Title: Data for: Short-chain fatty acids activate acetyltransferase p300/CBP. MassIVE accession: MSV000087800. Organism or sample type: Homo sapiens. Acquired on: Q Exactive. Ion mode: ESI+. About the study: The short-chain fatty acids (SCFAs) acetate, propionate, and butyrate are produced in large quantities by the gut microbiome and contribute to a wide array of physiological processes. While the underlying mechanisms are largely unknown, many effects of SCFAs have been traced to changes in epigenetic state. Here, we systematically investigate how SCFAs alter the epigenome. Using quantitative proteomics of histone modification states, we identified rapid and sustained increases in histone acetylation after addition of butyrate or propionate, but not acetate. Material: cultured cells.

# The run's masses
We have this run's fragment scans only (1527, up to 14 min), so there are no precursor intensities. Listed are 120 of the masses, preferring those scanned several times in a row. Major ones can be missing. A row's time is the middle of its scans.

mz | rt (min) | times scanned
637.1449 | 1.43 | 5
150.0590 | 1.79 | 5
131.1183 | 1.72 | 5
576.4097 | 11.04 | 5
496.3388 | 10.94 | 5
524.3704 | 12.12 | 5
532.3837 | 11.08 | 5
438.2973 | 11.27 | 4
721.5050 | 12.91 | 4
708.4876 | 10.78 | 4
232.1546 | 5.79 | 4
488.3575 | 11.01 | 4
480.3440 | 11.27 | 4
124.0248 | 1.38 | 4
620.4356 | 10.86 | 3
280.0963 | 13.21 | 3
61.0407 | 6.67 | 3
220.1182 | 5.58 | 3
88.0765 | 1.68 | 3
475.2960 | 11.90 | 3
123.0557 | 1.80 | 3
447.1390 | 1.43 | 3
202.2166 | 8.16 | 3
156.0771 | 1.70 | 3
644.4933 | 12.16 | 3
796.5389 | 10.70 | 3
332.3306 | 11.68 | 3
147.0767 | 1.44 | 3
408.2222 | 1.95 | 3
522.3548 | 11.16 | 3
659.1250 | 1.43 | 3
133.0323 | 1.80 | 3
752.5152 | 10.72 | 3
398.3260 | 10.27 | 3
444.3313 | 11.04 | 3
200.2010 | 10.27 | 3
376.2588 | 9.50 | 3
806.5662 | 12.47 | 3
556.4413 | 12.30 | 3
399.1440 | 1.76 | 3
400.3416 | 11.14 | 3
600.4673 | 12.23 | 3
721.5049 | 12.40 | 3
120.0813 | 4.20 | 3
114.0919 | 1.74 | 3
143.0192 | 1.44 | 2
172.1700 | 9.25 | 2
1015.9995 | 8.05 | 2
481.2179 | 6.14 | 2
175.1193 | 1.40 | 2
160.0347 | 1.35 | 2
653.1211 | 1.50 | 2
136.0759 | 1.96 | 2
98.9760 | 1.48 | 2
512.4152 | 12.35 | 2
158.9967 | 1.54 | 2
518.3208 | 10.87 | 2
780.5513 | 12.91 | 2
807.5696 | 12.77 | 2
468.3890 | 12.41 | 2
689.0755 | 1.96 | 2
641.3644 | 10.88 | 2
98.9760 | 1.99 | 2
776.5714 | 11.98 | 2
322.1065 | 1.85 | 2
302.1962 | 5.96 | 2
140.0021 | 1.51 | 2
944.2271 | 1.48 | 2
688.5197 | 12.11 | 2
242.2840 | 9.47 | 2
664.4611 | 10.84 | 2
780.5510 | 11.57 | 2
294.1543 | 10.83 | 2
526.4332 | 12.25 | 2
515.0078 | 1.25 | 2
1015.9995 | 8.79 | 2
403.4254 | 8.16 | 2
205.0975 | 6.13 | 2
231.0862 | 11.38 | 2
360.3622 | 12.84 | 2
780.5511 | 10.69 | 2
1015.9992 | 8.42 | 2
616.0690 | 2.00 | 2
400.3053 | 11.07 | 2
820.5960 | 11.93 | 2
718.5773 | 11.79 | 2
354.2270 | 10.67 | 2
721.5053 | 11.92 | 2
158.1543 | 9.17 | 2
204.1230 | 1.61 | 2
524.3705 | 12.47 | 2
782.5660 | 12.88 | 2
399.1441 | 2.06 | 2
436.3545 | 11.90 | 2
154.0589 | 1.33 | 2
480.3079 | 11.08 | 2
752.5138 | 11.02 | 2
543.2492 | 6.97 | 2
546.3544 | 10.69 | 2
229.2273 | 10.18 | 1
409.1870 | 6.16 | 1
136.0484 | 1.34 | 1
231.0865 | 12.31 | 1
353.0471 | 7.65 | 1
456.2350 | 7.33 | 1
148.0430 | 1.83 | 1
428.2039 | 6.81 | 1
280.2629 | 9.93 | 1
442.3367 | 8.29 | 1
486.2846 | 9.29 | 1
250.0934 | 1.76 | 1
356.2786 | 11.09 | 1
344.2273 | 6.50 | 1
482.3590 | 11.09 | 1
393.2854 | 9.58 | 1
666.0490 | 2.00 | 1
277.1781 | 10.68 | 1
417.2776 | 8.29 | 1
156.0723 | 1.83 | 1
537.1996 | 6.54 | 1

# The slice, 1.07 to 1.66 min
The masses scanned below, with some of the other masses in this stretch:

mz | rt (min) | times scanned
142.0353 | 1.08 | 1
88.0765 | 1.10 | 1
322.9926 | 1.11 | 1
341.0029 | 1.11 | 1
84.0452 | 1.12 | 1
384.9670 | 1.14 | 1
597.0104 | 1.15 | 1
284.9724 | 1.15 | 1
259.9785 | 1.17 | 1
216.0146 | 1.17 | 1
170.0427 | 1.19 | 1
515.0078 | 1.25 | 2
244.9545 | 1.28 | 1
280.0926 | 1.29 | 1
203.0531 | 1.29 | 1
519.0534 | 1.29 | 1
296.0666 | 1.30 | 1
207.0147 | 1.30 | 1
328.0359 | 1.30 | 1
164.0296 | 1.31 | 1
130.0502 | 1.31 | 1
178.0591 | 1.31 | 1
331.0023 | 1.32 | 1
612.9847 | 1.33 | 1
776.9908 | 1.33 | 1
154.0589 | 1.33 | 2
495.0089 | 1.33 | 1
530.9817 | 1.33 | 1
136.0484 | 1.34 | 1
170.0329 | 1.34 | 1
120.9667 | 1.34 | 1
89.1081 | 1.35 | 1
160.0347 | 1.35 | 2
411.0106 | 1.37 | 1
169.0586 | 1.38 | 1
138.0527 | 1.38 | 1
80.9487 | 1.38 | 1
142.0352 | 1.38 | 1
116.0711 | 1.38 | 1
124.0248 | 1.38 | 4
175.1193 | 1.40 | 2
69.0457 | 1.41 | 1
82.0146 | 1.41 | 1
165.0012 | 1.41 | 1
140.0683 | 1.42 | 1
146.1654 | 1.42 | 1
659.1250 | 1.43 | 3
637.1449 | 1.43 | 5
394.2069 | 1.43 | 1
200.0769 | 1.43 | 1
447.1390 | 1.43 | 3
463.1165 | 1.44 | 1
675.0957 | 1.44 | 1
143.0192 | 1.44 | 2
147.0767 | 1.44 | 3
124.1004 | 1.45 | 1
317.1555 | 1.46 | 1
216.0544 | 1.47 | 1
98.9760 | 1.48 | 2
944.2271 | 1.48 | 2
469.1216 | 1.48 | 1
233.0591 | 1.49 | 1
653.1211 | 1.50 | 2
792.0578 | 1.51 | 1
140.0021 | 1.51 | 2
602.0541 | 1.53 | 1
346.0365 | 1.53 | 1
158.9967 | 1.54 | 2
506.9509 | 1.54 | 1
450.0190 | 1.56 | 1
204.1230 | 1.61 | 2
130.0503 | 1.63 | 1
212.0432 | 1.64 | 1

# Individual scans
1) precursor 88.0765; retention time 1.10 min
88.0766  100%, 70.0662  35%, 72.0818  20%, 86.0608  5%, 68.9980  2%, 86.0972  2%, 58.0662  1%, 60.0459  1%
Neutral losses: H2O to 70.0662. Low-mass fragments fit 86.0608 C4H8NO+, 72.0818 C4H10N+, 70.0662 C4H8N+.

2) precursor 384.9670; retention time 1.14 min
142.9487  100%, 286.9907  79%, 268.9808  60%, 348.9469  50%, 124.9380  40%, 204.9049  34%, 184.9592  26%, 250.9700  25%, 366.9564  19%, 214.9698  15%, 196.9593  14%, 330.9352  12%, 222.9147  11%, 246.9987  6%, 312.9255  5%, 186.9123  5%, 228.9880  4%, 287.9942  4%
Reads as inorganic or metal-containing ion.

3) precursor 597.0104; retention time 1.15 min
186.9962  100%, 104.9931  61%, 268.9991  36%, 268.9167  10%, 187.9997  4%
Probably not a sample metabolite as such: salt cluster ion, C14H21O14Na8+.

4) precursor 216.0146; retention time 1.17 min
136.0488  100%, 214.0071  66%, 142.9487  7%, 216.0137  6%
Best ion formula, uncertain: C4H8N3NaO4P+.
Peak assignments:
- 136.0488 C4H7N3NaO+ (HPO3 lost)
Possible structures for C4H8N3O4P [M+Na]+ (probability):
- Phosphocreatinine, CN1CC(=O)NC1=NP(=O)(O)O: 0.50
- something else: 0.50

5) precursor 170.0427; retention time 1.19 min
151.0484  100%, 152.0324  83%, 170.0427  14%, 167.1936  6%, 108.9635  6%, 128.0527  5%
Best ion formula, uncertain: C5H9NNaO4+. Much of the strong signal is not assigned to this ion.

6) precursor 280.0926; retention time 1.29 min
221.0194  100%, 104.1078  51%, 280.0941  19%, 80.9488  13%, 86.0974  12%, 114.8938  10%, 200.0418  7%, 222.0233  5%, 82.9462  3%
[M+Na]+ of C8H20NO6P, probably Glycero-3-phosphocholine, C[N+](C)(C)CCOP(=O)([O-])OCC(O)CO. Class: Glycerophospholipids.
Peak assignments:
- 280.0941 precursor
- 221.0194 C5H11NaO6P+ from *CCOP(=O)([O-])OCC(O)CO
- 104.1078 C5H14NO+ choline
- 86.0974 C5H12N+
Possible structures for C8H20NO6P [M+Na]+ (probability):
- Glycero-3-phosphocholine, C[N+](C)(C)CCOP(=O)([O-])OCC(O)CO: 0.84
- beta-glycerylphosphocholine, C[N+](C)(C)CCOP(=O)([O-])OC(CO)CO: 0.03
- something else: 0.13

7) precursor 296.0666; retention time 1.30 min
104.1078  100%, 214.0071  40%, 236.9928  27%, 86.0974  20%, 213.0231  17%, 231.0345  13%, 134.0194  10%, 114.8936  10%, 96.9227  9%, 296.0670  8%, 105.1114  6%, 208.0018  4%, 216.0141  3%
Elutes with scan 6, and together they fit one molecule, C8H20NO6P, as [M+Na]+ there and [M+K]+ here. Without that clue: Low-mass fragments fit 104.1078 C5H14NO+, 86.0974 C5H12N+.

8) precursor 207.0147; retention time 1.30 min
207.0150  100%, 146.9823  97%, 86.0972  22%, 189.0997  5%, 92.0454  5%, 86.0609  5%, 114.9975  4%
No annotation.

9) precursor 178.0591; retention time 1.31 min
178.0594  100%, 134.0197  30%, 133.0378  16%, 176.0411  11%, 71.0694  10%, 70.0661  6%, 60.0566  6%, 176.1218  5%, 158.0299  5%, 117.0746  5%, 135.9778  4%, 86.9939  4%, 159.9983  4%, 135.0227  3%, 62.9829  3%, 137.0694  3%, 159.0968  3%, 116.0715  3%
Ion formula C6H9N3NaO2+; adduct and structure open. Another ion of the same compound would help confirm this.

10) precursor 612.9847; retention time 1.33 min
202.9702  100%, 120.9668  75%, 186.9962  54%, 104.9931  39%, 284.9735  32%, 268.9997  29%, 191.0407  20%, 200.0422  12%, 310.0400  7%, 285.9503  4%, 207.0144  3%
Reads as inorganic or metal-containing ion.

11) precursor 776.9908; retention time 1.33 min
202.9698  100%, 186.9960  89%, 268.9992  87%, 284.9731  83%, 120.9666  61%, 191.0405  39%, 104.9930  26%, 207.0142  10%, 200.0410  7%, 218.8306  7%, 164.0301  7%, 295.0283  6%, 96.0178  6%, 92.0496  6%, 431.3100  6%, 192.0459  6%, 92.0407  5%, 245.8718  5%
Probably not a sample metabolite as such: salt cluster ion, C16H27O20PNa9+.

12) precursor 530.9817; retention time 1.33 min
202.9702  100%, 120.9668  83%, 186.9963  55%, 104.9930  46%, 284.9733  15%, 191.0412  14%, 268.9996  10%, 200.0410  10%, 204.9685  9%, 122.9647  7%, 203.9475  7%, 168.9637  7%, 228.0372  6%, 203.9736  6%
Reads as inorganic or metal-containing ion.

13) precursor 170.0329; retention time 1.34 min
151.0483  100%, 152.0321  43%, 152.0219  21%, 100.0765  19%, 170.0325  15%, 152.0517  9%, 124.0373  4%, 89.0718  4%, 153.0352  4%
Best ion formula, uncertain: C4H9KN3O2+. Another ion of the same compound would help confirm this. Much of the strong signal is not assigned to this ion.

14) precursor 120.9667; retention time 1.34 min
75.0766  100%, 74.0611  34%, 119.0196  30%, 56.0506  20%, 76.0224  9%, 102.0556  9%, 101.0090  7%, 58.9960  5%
No annotation.

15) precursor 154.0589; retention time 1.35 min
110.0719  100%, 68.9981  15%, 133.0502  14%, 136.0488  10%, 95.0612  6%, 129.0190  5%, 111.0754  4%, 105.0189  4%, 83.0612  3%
Best ion formula, uncertain: C4H9N3NaO2+. This scan alone may not settle the call.

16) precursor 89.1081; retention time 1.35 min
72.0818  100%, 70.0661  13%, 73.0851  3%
C4H13N2+; most likely C4H12N2 as [M+H]+. No structure assigned. Class: Organonitrogen compounds.
Peak assignments:
- 72.0818 C4H10N+ (NH3 lost)
Possible structures for C4H12N2 [M+H]+ (probability):
- Putrescine, NCCCCN: 0.21
- 1,1-Dimethylethylenediamine, CN(C)CCN: 0.05
- N-Ethylethylenediamine, CCNCCN: 0.03
- something else: 0.71

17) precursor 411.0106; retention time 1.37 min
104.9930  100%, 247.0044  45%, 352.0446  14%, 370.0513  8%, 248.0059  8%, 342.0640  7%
Candidate ion formulas, none certain: C11H13ClN4O9P+, score 0.10.

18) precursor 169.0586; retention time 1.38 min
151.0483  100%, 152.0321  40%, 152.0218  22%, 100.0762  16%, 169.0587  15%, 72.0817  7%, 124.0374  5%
[M+Na]+ of C5H10N2O3, probably Glutamine, NC(=O)CCC(N)C(=O)O. Class: Carboxylic acids and derivatives.
Peak assignments:
- 169.0587 precursor
- 152.0321 C5H7NNaO3+ (NH3 lost)
- 151.0483 C5H8N2NaO2+ (H2O lost)
- 124.0374 C4H7NNaO2+ (CH3NO lost)
- 100.0762 C5H10NO+ (NNaO2 lost)
- 72.0817 C4H10N+ (CNNaO3 lost)
Possible structures for C5H10N2O3 [M+Na]+ (probability):
- Glutamine, NC(=O)CCC(N)C(=O)O: 0.74
- something else: 0.26

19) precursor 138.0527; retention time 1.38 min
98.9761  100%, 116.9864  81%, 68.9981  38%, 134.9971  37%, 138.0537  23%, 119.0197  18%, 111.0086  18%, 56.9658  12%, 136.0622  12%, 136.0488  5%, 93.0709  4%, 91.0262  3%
Ion formula C5H9NNaO2+; adduct and structure open. Another ion of the same compound would help confirm this. Much of the strong signal is not assigned to this ion.

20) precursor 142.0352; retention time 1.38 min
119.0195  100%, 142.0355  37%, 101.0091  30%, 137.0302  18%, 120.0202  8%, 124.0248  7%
Probably not a sample metabolite as such: magnesium adduct ion, MgC4H8NO3+.

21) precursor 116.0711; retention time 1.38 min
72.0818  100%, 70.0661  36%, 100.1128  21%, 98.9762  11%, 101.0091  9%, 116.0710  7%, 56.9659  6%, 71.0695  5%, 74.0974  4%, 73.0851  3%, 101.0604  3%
[M+H]+ of C5H9NO2; best candidate, uncertain: Proline, O=C(O)C1CCCN1.
Peak assignments:
- 116.0710 precursor
- 72.0818 C4H10N+ (CO2 lost)
- 70.0661 C4H8N+ (CH2O2 lost)
Possible structures for C5H9NO2 [M+H]+ (probability):
- Proline, O=C(O)C1CCCN1: 0.60
- 2-imino-3-methylbutanoic acid, CC(C)C(=N)C(=O)O: 0.05
- 2-iminopentanoic acid, CCCC(=N)C(=O)O: 0.04
- something else: 0.31

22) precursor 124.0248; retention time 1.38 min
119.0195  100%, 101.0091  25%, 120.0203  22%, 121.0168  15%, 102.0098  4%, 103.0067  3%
Probably not a sample metabolite as such: magnesium adduct ion, MgC4H6NO2+. This scan alone may not settle the call.

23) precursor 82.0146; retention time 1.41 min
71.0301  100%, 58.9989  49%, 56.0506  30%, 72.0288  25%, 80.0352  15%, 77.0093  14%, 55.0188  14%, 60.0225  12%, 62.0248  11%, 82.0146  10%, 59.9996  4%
No confident match or formula.

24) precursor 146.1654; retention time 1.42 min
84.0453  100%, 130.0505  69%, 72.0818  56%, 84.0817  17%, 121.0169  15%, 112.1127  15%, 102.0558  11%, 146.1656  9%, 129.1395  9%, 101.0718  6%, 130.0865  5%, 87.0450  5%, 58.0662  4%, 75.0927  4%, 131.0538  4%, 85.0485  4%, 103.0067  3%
Ion formula C7H20N3+; adduct and structure open. Much of the strong signal is not assigned to this ion.

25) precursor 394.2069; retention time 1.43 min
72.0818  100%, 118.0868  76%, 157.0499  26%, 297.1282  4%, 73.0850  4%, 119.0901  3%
Candidate ion formulas, none certain: C17H32NO9+, score 0.67. Low-mass fragments fit 118.0868 C5H12NO2+, 72.0818 C4H10N+.

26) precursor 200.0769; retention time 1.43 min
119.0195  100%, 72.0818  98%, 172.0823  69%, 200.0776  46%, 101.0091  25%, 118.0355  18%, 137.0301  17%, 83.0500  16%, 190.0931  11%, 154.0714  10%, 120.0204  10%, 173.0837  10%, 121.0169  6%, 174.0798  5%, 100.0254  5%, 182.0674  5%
Neutral losses: CO to 172.0823, CH2O2 to 154.0714. Low-mass fragments fit 83.0500 C5H7O+, 72.0818 C4H10N+.

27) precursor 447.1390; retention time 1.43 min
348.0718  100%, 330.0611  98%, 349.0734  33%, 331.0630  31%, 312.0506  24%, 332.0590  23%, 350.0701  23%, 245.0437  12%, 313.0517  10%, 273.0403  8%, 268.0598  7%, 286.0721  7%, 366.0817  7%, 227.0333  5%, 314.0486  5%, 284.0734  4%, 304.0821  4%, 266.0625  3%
Candidate ion formulas, none certain: C21H23N2O9+, score 0.20.

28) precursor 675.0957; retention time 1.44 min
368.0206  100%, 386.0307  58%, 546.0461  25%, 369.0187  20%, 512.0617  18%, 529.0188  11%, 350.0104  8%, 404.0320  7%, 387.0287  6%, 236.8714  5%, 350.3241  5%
Candidate ion formulas, none certain: C31H24NaO16+, score 0.28.

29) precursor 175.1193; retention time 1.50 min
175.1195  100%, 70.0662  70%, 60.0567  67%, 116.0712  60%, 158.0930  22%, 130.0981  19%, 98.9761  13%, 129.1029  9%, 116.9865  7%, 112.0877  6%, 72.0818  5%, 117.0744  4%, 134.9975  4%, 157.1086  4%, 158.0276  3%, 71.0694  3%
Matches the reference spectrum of Arginine. Formula C6H14N4O2, ion [M+H]+, structure N=C(N)NCCCC(N)C(=O)O. Isomers are not excluded. Class: Carboxylic acids and derivatives.
Peak assignments:
- 175.1195 precursor
- 158.0930 C6H12N3O2+ (NH3 lost)
- 157.1086 C6H13N4O+ (H2O lost)
- 130.0981 C5H12N3O+ (CH3NO lost)
- 116.0712 C5H10NO2+ from *CCCC(N)C(=O)O
- 112.0877 C5H10N3+ (CH5NO2 lost)
- 72.0818 C4H10N+
- 70.0662 C4H8N+

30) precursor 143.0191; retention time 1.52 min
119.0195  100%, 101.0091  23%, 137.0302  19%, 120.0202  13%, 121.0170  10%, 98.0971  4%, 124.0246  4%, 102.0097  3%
Probably not a sample metabolite as such: magnesium adduct ion, MgC4H7O4+.

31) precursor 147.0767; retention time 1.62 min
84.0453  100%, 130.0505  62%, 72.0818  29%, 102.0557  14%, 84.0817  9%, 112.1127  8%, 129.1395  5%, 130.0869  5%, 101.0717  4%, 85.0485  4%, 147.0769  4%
This mass peaks at the same time as that of scan 18, and together they fit one molecule, C5H10N2O3, as [M+Na]+ there and [M+H]+ here. C5H10N2O3, seen as [M+H]+. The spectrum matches Glutamine, NC(=O)CCC(N)C(=O)O (MSI level 2).
Peak assignments:
- 147.0769 precursor
- 130.0505 C5H8NO3+ (NH3 lost)
- 102.0557 C4H8NO2+ (CH3NO lost)
- 101.0717 C4H9N2O+ (CH2O2 lost)
- 84.0453 C4H6NO+ (CH5NO2 lost)

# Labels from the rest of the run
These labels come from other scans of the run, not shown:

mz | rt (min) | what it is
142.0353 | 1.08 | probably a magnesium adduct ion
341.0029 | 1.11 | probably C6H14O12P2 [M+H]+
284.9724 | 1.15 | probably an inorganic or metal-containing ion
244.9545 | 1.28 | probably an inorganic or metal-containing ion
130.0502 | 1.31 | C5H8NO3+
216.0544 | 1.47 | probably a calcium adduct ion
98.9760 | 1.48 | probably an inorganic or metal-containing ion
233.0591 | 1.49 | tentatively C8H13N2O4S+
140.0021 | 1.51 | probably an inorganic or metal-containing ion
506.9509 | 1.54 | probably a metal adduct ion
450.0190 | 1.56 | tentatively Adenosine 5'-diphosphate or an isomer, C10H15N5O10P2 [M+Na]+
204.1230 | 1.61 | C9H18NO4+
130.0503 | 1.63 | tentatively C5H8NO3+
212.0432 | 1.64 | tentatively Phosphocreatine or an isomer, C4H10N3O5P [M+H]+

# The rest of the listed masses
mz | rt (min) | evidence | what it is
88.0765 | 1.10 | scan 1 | unlabelled
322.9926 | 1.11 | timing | probably [M+H-H2O]+ of the molecule that gives 341.0029 (C6H14O12P2)
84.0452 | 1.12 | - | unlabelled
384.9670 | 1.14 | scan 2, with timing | probably [M+2Na-H]+ of the molecule that gives 341.0029 (C6H14O12P2)
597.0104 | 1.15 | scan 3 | probably a salt cluster ion
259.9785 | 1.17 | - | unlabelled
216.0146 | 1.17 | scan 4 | tentatively C4H8N3NaO4P+
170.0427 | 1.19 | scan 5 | tentatively C5H9NNaO4+ (the spectrum may be mixed)
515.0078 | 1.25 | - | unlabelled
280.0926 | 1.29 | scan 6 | likely Glycero-3-phosphocholine, C8H20NO6P [M+Na]+
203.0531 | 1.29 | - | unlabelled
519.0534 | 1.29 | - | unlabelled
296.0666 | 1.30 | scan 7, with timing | probably [M+K]+ of the molecule that gives 280.0926 (likely Glycero-3-phosphocholine)
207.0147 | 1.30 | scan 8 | unlabelled
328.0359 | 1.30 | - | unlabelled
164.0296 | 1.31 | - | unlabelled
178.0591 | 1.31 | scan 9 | probably C6H9N3NaO2+
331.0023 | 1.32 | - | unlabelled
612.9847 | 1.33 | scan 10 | probably an inorganic or metal-containing ion
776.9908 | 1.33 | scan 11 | probably a salt cluster ion
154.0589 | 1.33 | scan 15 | tentatively C4H9N3NaO2+
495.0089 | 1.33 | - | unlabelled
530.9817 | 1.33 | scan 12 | probably an inorganic or metal-containing ion
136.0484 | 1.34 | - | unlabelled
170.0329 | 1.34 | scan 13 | tentatively C4H9KN3O2+ (the spectrum may be mixed)
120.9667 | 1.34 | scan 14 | unlabelled
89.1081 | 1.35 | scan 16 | probably C4H12N2 [M+H]+
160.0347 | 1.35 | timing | probably [M+2Na-H]+ of the molecule that gives 116.0711 (tentatively Proline)
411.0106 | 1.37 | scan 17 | unlabelled
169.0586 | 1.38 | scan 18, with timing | probably [M+Na]+ of the molecule that gives 147.0767 (putatively Glutamine)
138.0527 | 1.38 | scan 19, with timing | probably [M+Na]+ of the molecule that gives 116.0711 (tentatively Proline)
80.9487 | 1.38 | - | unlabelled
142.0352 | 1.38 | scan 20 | probably a magnesium adduct ion
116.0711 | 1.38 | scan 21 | tentatively Proline, C5H9NO2 [M+H]+
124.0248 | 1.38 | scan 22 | probably a magnesium adduct ion
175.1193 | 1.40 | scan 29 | putatively Arginine, C6H14N4O2 [M+H]+
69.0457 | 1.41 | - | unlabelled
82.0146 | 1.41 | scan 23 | unlabelled
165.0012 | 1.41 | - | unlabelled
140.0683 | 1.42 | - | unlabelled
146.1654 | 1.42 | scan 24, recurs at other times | probably C7H20N3+ (the spectrum may be mixed) (perhaps background, or a peak's tail)
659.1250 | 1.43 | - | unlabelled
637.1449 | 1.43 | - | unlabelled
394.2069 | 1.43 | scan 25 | unlabelled
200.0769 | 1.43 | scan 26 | unlabelled
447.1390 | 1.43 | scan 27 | unlabelled
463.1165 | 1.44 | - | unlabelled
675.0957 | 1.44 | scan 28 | unlabelled
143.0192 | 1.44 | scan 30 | probably a magnesium adduct ion
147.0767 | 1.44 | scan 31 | putatively Glutamine, C5H10N2O3 [M+H]+
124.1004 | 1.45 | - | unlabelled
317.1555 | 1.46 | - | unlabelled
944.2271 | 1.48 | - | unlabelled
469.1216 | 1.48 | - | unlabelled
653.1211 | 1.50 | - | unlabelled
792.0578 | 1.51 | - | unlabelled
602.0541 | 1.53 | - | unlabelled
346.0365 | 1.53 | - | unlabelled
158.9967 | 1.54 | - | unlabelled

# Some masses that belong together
- At 1.11 min, 3 masses probably come from one molecule, C6H14O12P2: 341.0029 [M+H]+, 322.9926 [M+H-H2O]+ and 384.9670 [M+2Na-H]+.
- At 1.29 min, 2 masses probably come from one molecule, likely Glycero-3-phosphocholine (C8H20NO6P): 280.0926 [M+Na]+ and 296.0666 [M+K]+.
- At 1.38 min, 3 masses probably come from one molecule, tentatively Proline (C5H9NO2): 116.0711 [M+H]+, 138.0527 [M+Na]+ and 160.0347 [M+2Na-H]+.
- At 1.44 min, 2 masses probably come from one molecule, putatively Glutamine (C5H10N2O3): 147.0767 [M+H]+ and 169.0586 [M+Na]+.